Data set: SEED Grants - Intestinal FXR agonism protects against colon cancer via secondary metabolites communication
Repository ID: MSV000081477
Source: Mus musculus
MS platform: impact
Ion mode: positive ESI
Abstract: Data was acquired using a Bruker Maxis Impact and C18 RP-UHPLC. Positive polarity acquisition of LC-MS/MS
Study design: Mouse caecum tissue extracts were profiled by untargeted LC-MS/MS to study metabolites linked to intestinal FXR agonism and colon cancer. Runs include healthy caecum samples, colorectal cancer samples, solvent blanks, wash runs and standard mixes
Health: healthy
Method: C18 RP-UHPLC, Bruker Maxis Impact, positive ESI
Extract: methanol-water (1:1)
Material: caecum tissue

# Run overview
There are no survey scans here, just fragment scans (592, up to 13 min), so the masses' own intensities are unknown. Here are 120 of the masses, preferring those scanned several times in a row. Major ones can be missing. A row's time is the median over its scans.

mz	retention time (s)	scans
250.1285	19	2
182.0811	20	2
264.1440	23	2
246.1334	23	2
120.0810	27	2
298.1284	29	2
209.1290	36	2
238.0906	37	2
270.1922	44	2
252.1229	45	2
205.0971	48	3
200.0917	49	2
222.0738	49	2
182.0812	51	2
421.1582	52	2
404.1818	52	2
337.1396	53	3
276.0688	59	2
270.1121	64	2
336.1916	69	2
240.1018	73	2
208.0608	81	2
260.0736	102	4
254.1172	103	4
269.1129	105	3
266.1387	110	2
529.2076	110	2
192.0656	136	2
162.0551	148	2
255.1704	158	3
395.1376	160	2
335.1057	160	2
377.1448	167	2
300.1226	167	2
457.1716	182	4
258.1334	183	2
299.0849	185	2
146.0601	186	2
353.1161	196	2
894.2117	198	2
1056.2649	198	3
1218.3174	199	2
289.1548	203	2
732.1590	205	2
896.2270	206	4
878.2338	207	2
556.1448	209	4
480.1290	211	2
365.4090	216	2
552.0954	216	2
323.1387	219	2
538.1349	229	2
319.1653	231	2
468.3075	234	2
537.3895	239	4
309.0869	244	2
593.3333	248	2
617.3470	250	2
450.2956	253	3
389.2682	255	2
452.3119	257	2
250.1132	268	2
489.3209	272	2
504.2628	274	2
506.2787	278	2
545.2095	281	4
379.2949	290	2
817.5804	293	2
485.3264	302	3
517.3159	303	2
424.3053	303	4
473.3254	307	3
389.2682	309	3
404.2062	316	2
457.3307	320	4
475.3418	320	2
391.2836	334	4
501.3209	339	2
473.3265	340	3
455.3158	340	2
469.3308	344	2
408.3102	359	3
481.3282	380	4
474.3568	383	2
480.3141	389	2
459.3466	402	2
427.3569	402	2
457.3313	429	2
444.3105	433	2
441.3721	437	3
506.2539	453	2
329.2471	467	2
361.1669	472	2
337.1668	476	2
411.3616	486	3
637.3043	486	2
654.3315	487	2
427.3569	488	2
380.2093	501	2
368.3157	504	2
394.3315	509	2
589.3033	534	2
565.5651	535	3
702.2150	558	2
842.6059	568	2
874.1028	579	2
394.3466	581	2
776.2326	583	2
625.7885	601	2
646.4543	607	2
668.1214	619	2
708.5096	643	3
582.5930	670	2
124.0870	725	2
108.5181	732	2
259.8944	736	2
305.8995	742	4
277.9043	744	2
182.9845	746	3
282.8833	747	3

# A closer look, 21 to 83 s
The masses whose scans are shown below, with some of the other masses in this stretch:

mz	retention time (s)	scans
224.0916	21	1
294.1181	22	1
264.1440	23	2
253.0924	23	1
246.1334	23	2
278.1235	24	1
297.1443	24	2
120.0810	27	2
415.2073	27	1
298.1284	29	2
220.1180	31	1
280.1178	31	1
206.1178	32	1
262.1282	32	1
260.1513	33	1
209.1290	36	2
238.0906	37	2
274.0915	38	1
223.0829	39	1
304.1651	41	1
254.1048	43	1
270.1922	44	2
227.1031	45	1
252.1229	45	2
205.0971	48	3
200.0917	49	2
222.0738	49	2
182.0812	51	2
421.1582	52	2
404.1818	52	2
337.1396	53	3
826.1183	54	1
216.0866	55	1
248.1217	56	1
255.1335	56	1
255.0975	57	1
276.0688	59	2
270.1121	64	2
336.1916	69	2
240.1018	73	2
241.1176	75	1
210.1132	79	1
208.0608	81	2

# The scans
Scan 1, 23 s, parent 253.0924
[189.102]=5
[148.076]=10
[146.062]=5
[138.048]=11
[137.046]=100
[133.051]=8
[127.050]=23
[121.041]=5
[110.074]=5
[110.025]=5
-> C10H13N4O4+; most likely C10H12N4O4 as [M+H]+. No structure assigned. Confidence 0.92.
Chance of each structure for C10H12N4O4 [M+H]+: Deoxyinosine, O=c1[nH]cnc2c1ncn2C1CC(O)C(CO)O1 (0.28) | O=c1[nH]cnc2c1ncn2C1OC(CO)CC1O (0.05) | none of these (0.67)
Peak assignments: 148.076 C9H10NO+ | 137.046 C5H5N4O+ | 133.051 C6H5N4+ | 127.050 C5H7N2O2+ | 110.025 C5H4NO2+

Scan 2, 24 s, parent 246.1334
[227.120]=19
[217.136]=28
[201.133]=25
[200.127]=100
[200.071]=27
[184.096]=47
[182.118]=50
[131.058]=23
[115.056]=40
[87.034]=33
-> C11H20NO5+; most likely C11H19NO5 as [M+H]+. No structure assigned.

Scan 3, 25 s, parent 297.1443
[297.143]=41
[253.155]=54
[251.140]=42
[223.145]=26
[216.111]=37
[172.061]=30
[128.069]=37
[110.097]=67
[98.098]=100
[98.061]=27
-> Tentative composition C14H21N2O5+.

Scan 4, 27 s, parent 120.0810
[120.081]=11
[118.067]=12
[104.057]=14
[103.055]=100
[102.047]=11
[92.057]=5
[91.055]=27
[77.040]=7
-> Ion formula C8H10N+; adduct and structure open. A better scan would help confirm this. Confidence 0.93.
Peak assignments: 120.081 C8H10N+ (precursor) | 103.055 C8H7+ | 91.055 C7H7+ | 77.040 C6H5+

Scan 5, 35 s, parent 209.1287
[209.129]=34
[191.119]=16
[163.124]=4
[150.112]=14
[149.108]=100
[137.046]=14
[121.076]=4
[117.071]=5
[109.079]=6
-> Tentative composition C11H17N2O2+. Confidence 0.76.
Peak assignments: 209.129 C11H17N2O2+ (precursor) | 163.124 C10H15N2+ | 149.108 C9H13N2+ | 121.076 C7H9N2+ | 117.071 C9H9+

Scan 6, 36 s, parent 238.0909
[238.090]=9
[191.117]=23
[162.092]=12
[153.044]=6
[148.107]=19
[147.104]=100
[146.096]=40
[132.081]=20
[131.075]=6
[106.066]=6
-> Low-mass fragments fit 146.096 C10H12N+, 132.081 C9H10N+.

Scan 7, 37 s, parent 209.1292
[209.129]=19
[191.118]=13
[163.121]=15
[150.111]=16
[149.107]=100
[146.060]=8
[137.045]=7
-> Tentative composition C11H17N2O2+. A better scan would help confirm this. Confidence 0.87.
Peak assignments: 209.129 C11H17N2O2+ (precursor) | 191.118 C11H15N2O+ | 149.107 C9H13N2+ | 146.060 C9H8NO+

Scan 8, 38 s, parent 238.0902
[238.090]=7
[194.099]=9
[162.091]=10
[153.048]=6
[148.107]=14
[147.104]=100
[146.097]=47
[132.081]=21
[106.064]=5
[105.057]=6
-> Ranked ion formulas (unconfirmed): C12H16NO2S+, score 0.37. Low-mass fragments fit 146.097 C10H12N+, 132.081 C9H10N+.

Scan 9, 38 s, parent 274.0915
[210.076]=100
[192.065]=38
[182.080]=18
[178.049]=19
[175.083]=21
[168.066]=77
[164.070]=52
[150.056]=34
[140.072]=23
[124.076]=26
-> Tentative composition C11H16NO7+. Confidence 0.71.
Peak assignments: 210.076 C10H12NO4+ | 192.065 C10H10NO3+ | 178.049 C9H8NO3+ | 168.066 C8H10NO3+ | 164.070 C9H10NO2+ | 150.056 C8H8NO2+ | 124.076 C7H10NO+

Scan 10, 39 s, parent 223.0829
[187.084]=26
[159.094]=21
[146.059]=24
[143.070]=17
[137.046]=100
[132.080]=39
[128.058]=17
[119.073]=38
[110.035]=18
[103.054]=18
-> C9H11N4O3+; most likely C9H10N4O3 as [M+H]+. No structure assigned. A better scan would help confirm this. Confidence 0.78.
Chance of each structure for C9H10N4O3 [M+H]+: 9-[(2R,4S)-4-hydroxyoxolan-2-yl]-1H-purin-6-one, O=c1[nH]cnc2c1ncn2C1CC(O)CO1 (0.09) | 9-[(2R,4S)-4-(hydroxymethyl)oxetan-2-yl]-1H-purin-6-one, O=c1[nH]cnc2c1ncn2C1CC(CO)O1 (0.07) | 9-(5-hydroxyoxolan-2-yl)-1H-purin-6-one, O=c1[nH]cnc2c1ncn2C1CCC(O)O1 (0.05) | none of these (0.79)
Peak assignments: 146.059 C7H6N4+• | 137.046 C5H5N4O+ | 119.073 C8H9N+• | 110.035 C4H4N3O+

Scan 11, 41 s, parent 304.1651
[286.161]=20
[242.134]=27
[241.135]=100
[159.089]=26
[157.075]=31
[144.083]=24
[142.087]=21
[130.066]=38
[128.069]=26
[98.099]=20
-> Tentative composition C16H22N3O3+.

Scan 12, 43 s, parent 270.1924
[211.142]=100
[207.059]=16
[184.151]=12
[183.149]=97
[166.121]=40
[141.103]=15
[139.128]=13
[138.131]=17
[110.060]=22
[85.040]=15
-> C12H24N5O2+; most likely C12H23N5O2 as [M+H]+. No structure assigned. Confidence 0.76.
Chance of each structure for C12H23N5O2 [M+H]+: cyclo(L-Leu-Arg), CC(C)CC1NC(=O)C(CCCNC(=N)N)NC1=O (0.44) | CCC(C)C1NC(=O)C(CCCNC(=N)N)NC1=O (in silico) (0.03) | none of these (0.53)
Peak assignments: 211.142 C9H17N5O+• | 183.149 C10H19N2O+ | 166.121 C8H14N4+• | 110.060 C6H8NO+ | 85.040 C3H5N2O+

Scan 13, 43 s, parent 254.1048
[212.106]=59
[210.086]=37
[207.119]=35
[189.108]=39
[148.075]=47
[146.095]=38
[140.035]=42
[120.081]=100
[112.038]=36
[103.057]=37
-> Low-mass fragments fit 120.081 C8H10N+. Commonly read as 120.081 (phenylalanine immonium), though other structures fit.

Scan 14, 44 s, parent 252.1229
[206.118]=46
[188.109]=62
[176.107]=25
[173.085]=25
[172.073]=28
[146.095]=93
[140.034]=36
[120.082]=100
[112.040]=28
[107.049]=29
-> C13H18NO4+; most likely C13H17NO4 as [M+H]+. No structure assigned.

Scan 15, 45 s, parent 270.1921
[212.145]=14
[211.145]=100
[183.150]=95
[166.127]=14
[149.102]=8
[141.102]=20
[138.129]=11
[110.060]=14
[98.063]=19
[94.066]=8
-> Tentative composition C12H24N5O2+. A better scan would help confirm this.

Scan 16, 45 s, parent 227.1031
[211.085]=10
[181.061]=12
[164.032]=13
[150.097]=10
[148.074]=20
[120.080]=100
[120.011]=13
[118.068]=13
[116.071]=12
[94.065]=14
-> Ion formula C10H15N2O4+; adduct and structure open. A better scan would help confirm this.

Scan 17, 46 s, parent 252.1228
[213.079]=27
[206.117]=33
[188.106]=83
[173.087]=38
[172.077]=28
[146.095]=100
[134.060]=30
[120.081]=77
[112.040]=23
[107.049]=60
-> C13H18NO4+; most likely C13H17NO4 as [M+H]+. No structure assigned.

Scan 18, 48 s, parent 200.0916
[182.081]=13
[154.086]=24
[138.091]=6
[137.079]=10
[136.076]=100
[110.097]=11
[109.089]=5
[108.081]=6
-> C9H14NO4+; most likely C9H13NO4 as [M+H]+. No structure assigned. Confidence 0.89.
Peak assignments: 182.081 C9H12NO3+ | 154.086 C8H12NO2+ | 138.091 C8H12NO+ | 136.076 C8H10NO+ | 110.097 C7H12N+ | 108.081 C7H10N+

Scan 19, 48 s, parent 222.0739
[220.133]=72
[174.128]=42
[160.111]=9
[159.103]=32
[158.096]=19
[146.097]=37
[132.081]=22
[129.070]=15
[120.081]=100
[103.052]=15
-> Appears at about the same time as scan 18, and the two masses fit one molecule, C9H13NO4, as [M+H]+ there and [M+Na]+ here. So this ion is probably C9H13NNaO4+.

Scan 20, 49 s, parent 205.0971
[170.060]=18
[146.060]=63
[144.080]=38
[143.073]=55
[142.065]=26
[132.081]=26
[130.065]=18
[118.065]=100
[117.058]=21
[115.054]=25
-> Putatively Tryptophan (C11H12N2O2, [M+H]+): NC(Cc1c[nH]c2ccccc12)C(=O)O.
Peak assignments: 170.060 C11H8NO+ | 146.060 C9H8NO+ | 144.080 C10H10N+ | 143.073 C10H9N+• | 142.065 C10H8N+ | 132.081 C9H10N+ (piece *Cc1c[nH]c2ccccc12) | 130.065 C9H8N+ indolylmethyl (quinolinium) | 118.065 C8H8N+ (piece *c1c[nH]c2ccccc12) | 117.058 C8H7N+• | 115.054 C9H7+

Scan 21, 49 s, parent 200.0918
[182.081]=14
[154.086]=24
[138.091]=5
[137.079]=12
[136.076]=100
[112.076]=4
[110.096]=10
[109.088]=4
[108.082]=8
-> C9H14NO4+; most likely C9H13NO4 as [M+H]+. No structure assigned. Confidence 0.89.
Peak assignments: 182.081 C9H12NO3+ | 154.086 C8H12NO2+ | 138.091 C8H12NO+ | 136.076 C8H10NO+ | 112.076 C6H10NO+ | 110.096 C7H12N+ | 108.082 C7H10N+

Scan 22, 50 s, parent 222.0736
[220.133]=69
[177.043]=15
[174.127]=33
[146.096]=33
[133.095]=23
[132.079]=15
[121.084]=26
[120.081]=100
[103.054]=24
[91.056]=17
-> Elutes with scan 18, and the two masses fit one molecule, C9H13NO4, as [M+H]+ there and [M+Na]+ here. The ion is then C9H13NNaO4+.

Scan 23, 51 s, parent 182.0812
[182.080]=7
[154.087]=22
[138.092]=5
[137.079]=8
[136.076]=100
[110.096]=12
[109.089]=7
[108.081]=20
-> Elutes with scan 18, and together they fit one molecule, C9H13NO4, as [M+H]+ there and [M+H-H2O]+ here. That would make the ion C9H12NO3+.
Peak assignments: 182.080 C9H12NO3+ (precursor) | 154.087 C8H12NO2+ | 138.092 C8H12NO+ | 136.076 C8H10NO+ | 110.096 C7H12N+ | 108.081 C7H10N+

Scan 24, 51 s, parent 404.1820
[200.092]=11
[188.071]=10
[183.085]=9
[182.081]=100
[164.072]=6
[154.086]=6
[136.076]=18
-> Ranked ion formulas (unconfirmed): C20H26N3O6+, score 0.18. Low-mass fragments fit 154.086 C8H12NO2+, 136.076 C8H10NO+. Commonly read as 136.076 (tyrosine immonium), though other structures fit.

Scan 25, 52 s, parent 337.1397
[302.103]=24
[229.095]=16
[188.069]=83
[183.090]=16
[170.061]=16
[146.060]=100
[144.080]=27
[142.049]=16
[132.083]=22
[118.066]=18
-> Ion formula C16H21N2O6+; adduct and structure open. A better scan would help confirm this.

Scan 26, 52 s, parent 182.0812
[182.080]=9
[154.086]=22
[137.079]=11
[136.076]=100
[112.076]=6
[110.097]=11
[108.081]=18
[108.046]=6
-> Comes out with scan 18, and the two masses fit one molecule, C9H13NO4, as [M+H]+ there and [M+H-H2O]+ here. That would make the ion C9H12NO3+.
Peak assignments: 182.080 C9H12NO3+ (precursor) | 154.086 C8H12NO2+ | 136.076 C8H10NO+ | 112.076 C6H10NO+ | 110.097 C7H12N+ | 108.081 C7H10N+

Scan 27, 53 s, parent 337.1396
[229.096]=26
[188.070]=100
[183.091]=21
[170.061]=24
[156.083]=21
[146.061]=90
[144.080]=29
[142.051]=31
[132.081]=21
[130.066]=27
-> C16H21N2O6+; most likely C16H20N2O6 as [M+H]+. No structure assigned. Confidence 0.97.
Chance of each structure for C16H20N2O6 [M+H]+: NC(Cc1cn(C2OCC(O)C(O)C2O)c2ccccc12)C(=O)O (0.11) | NC(Cc1cn(C2OC(CO)C(O)C2O)c2ccccc12)C(=O)O (in silico) (0.09) | O=C(O)C1Cc2c([nH]c3ccccc23)C(C(O)C(O)C(O)CO)N1 (0.08) | NC(Cc1c(C2OCC(O)C(O)C2O)[nH]c2ccccc12)C(=O)O (0.07) | none of these (0.65)
Peak assignments: 229.096 C13H13N2O2+ | 188.070 C11H10NO2+ | 183.091 C12H11N2+ | 146.061 C9H8NO+ | 144.080 C10H10N+ | 142.051 C6H8NO3+ | 132.081 C9H10N+ | 130.066 C9H8N+

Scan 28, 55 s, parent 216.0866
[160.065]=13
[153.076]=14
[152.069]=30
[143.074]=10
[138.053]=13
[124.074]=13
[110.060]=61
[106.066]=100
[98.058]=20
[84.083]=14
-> Ion formula C9H14NO5+; adduct and structure open. Confidence 0.94.
Chance of each structure for C9H13NO5 [M+H]+: 4-acetyl-3-(carboxymethyl)pyrrolidine-2-carboxylic acid, CC(=O)C1CNC(C(=O)O)C1CC(=O)O (0.08) | CC(=O)C1=CC(=O)C(O)C(O)C(CO)N1 (in silico) (0.04) | none of these (0.88)
Peak assignments: 110.060 C6H8NO+ | 106.066 C7H8N+

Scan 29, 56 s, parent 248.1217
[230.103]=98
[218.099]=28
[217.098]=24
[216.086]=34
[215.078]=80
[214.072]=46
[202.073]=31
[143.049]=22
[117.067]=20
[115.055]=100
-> Low-mass fragments fit 115.055 C9H7+.

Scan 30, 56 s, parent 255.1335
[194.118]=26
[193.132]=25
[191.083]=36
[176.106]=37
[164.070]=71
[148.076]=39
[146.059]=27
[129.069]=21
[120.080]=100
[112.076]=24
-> Tentative composition C12H19N2O4+. Confidence 0.56.
Peak assignments: 194.118 C11H16NO2+ | 176.106 C11H14NO+ | 164.070 C9H10NO2+ | 148.076 C9H10NO+ | 146.059 C9H8NO+ | 129.069 C10H9+ | 120.080 C8H10N+ | 112.076 C6H10NO+

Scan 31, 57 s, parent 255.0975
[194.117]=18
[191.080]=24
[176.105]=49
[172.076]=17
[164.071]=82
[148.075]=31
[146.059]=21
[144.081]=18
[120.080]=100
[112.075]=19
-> Tentative composition C11H15N2O5+. Confidence 0.54.
Peak assignments: 164.071 C9H10NO2+ | 146.059 C9H8NO+ | 144.081 C10H10N+ | 120.080 C8H10N+ | 112.075 C6H10NO+

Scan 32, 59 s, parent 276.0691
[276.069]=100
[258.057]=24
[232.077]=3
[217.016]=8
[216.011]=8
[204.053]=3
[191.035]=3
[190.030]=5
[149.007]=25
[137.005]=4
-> No annotation.

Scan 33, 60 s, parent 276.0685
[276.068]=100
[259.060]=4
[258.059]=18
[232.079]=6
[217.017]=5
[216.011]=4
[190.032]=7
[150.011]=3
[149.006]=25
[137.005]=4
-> C14H14NO3S+; most likely C14H13NO3S as [M+H]+. No structure assigned. Confidence 0.81.
Peak assignments: 276.068 C14H14NO3S+ (precursor) | 258.059 C14H12NO2S+ | 232.079 C13H14NOS+ | 216.011 C11H6NO2S+ | 190.032 C10H8NOS+ | 149.006 C8H5OS+ | 137.005 C7H5OS+

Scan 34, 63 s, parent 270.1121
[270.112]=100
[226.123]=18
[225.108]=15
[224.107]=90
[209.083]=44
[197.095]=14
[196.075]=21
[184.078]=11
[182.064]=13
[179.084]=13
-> C16H16NO3+; most likely C16H15NO3 as [M+H]+. No structure assigned. Confidence 0.94.
Peak assignments: 270.112 C16H16NO3+ (precursor) | 226.123 C15H16NO+ | 224.107 C15H14NO+ | 197.095 C14H13O+ | 196.075 C13H10NO+

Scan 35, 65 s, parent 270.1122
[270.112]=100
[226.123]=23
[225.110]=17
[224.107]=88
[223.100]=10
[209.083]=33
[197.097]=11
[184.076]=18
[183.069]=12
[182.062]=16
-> C16H16NO3+; most likely C16H15NO3 as [M+H]+. No structure assigned. Confidence 0.94.
Peak assignments: 270.112 C16H16NO3+ (precursor) | 226.123 C15H16NO+ | 224.107 C15H14NO+ | 223.100 C15H13NO+• | 209.083 C14H11NO+• | 197.097 C14H13O+ | 184.076 C12H10NO+ | 183.069 C12H9NO+•

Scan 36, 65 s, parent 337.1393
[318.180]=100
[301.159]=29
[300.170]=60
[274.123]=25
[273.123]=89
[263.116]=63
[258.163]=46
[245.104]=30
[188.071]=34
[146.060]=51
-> C16H21N2O6+; most likely C16H20N2O6 as [M+H]+. No structure assigned. A better scan would help confirm this. Confidence 0.73.
Chance of each structure for C16H20N2O6 [M+H]+: NC(Cc1cn(C2OCC(O)C(O)C2O)c2ccccc12)C(=O)O (0.21) | NC(Cc1c(C2OCC(O)C(O)C2O)[nH]c2ccccc12)C(=O)O (0.04) | none of these (0.75)
Peak assignments: 273.123 C15H17N2O3+ | 263.116 C14H17NO4+• | 245.104 C14H15NO3+• | 188.071 C11H10NO2+ | 146.060 C9H8NO+

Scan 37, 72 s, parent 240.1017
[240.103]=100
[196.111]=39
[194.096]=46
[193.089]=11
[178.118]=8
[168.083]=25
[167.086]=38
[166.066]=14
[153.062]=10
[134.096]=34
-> C15H14NO2+; most likely C15H13NO2 as [M+H]+. No structure assigned.

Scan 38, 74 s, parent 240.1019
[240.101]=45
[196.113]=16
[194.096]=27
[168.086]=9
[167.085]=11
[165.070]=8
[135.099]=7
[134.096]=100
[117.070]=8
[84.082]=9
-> Tentative composition C15H14NO2+.

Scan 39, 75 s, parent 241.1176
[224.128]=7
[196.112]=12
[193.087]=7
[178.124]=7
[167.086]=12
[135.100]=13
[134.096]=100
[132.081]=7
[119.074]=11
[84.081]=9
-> Tentative composition C11H17N2O4+. A better scan would help confirm this. Confidence 0.75.
Peak assignments: 134.096 C9H12N+ | 132.081 C9H10N+ | 119.074 C8H9N+• | 84.081 C5H10N+

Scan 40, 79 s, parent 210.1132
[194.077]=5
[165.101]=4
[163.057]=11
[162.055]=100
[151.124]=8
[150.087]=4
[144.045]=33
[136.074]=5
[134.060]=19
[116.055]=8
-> Ion formula C11H16NO3+; adduct and structure open. A better scan would help confirm this. Confidence 0.97.
Peak assignments: 162.055 C9H8NO2+ | 144.045 C9H6NO+ | 134.060 C8H8NO+

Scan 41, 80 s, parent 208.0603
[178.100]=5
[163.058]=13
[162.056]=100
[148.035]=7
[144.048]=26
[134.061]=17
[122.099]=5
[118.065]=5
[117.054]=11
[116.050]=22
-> Ion formula C10H10NO4+; adduct and structure open. Another ion of the same compound would help confirm this.

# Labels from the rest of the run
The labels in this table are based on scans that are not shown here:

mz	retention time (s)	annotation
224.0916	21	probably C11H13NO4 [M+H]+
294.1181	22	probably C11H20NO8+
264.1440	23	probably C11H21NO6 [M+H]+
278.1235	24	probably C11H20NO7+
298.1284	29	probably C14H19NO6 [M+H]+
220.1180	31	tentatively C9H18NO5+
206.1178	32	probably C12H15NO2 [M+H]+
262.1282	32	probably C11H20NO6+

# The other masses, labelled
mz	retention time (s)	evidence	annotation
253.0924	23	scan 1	probably C10H12N4O4 [M+H]+
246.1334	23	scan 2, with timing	probably [M+H-H2O]+ of the molecule that gives 264.1440 (C11H21NO6)
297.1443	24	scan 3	tentatively C14H21N2O5+
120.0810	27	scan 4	probably C8H10N+
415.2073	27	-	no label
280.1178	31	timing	probably [M+H-H2O]+ of the molecule that gives 298.1284 (C14H19NO6)
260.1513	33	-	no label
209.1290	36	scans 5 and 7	tentatively C11H17N2O2+
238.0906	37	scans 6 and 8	no label
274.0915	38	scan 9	tentatively C11H16NO7+
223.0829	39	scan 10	probably C9H10N4O3 [M+H]+
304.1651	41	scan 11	tentatively C16H22N3O3+
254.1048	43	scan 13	no label
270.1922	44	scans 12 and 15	probably C12H23N5O2 [M+H]+
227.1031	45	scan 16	probably C10H15N2O4+
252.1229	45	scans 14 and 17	probably C13H17NO4 [M+H]+
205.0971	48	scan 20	putatively Tryptophan, C11H12N2O2 [M+H]+
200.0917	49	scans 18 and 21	probably C9H13NO4 [M+H]+
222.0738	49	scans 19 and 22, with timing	probably [M+Na]+ of the molecule that gives 200.0917 (C9H13NO4)
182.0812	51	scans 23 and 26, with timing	probably [M+H-H2O]+ of the molecule that gives 200.0917 (C9H13NO4)
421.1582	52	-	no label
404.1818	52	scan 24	no label
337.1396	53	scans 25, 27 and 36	probably C16H20N2O6 [M+H]+
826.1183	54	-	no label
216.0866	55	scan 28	C9H14NO5+
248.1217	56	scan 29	no label
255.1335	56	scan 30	tentatively C12H19N2O4+
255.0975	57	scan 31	tentatively C11H15N2O5+
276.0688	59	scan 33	probably C14H13NO3S [M+H]+
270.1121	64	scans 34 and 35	probably C16H15NO3 [M+H]+
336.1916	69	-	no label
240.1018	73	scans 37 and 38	probably C15H13NO2 [M+H]+
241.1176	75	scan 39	tentatively C11H17N2O4+
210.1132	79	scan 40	probably C11H16NO3+
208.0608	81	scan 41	probably C10H10NO4+

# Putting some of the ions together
- At 23 s, 2 masses probably come from one molecule, C11H21NO6: 264.1440 [M+H]+ and 246.1334 [M+H-H2O]+.
- At 29 s, 2 masses probably come from one molecule, C14H19NO6: 298.1284 [M+H]+ and 280.1178 [M+H-H2O]+.
- At 49 s, 3 masses probably come from one molecule, C9H13NO4: 200.0917 [M+H]+, 222.0738 [M+Na]+ and 182.0812 [M+H-H2O]+.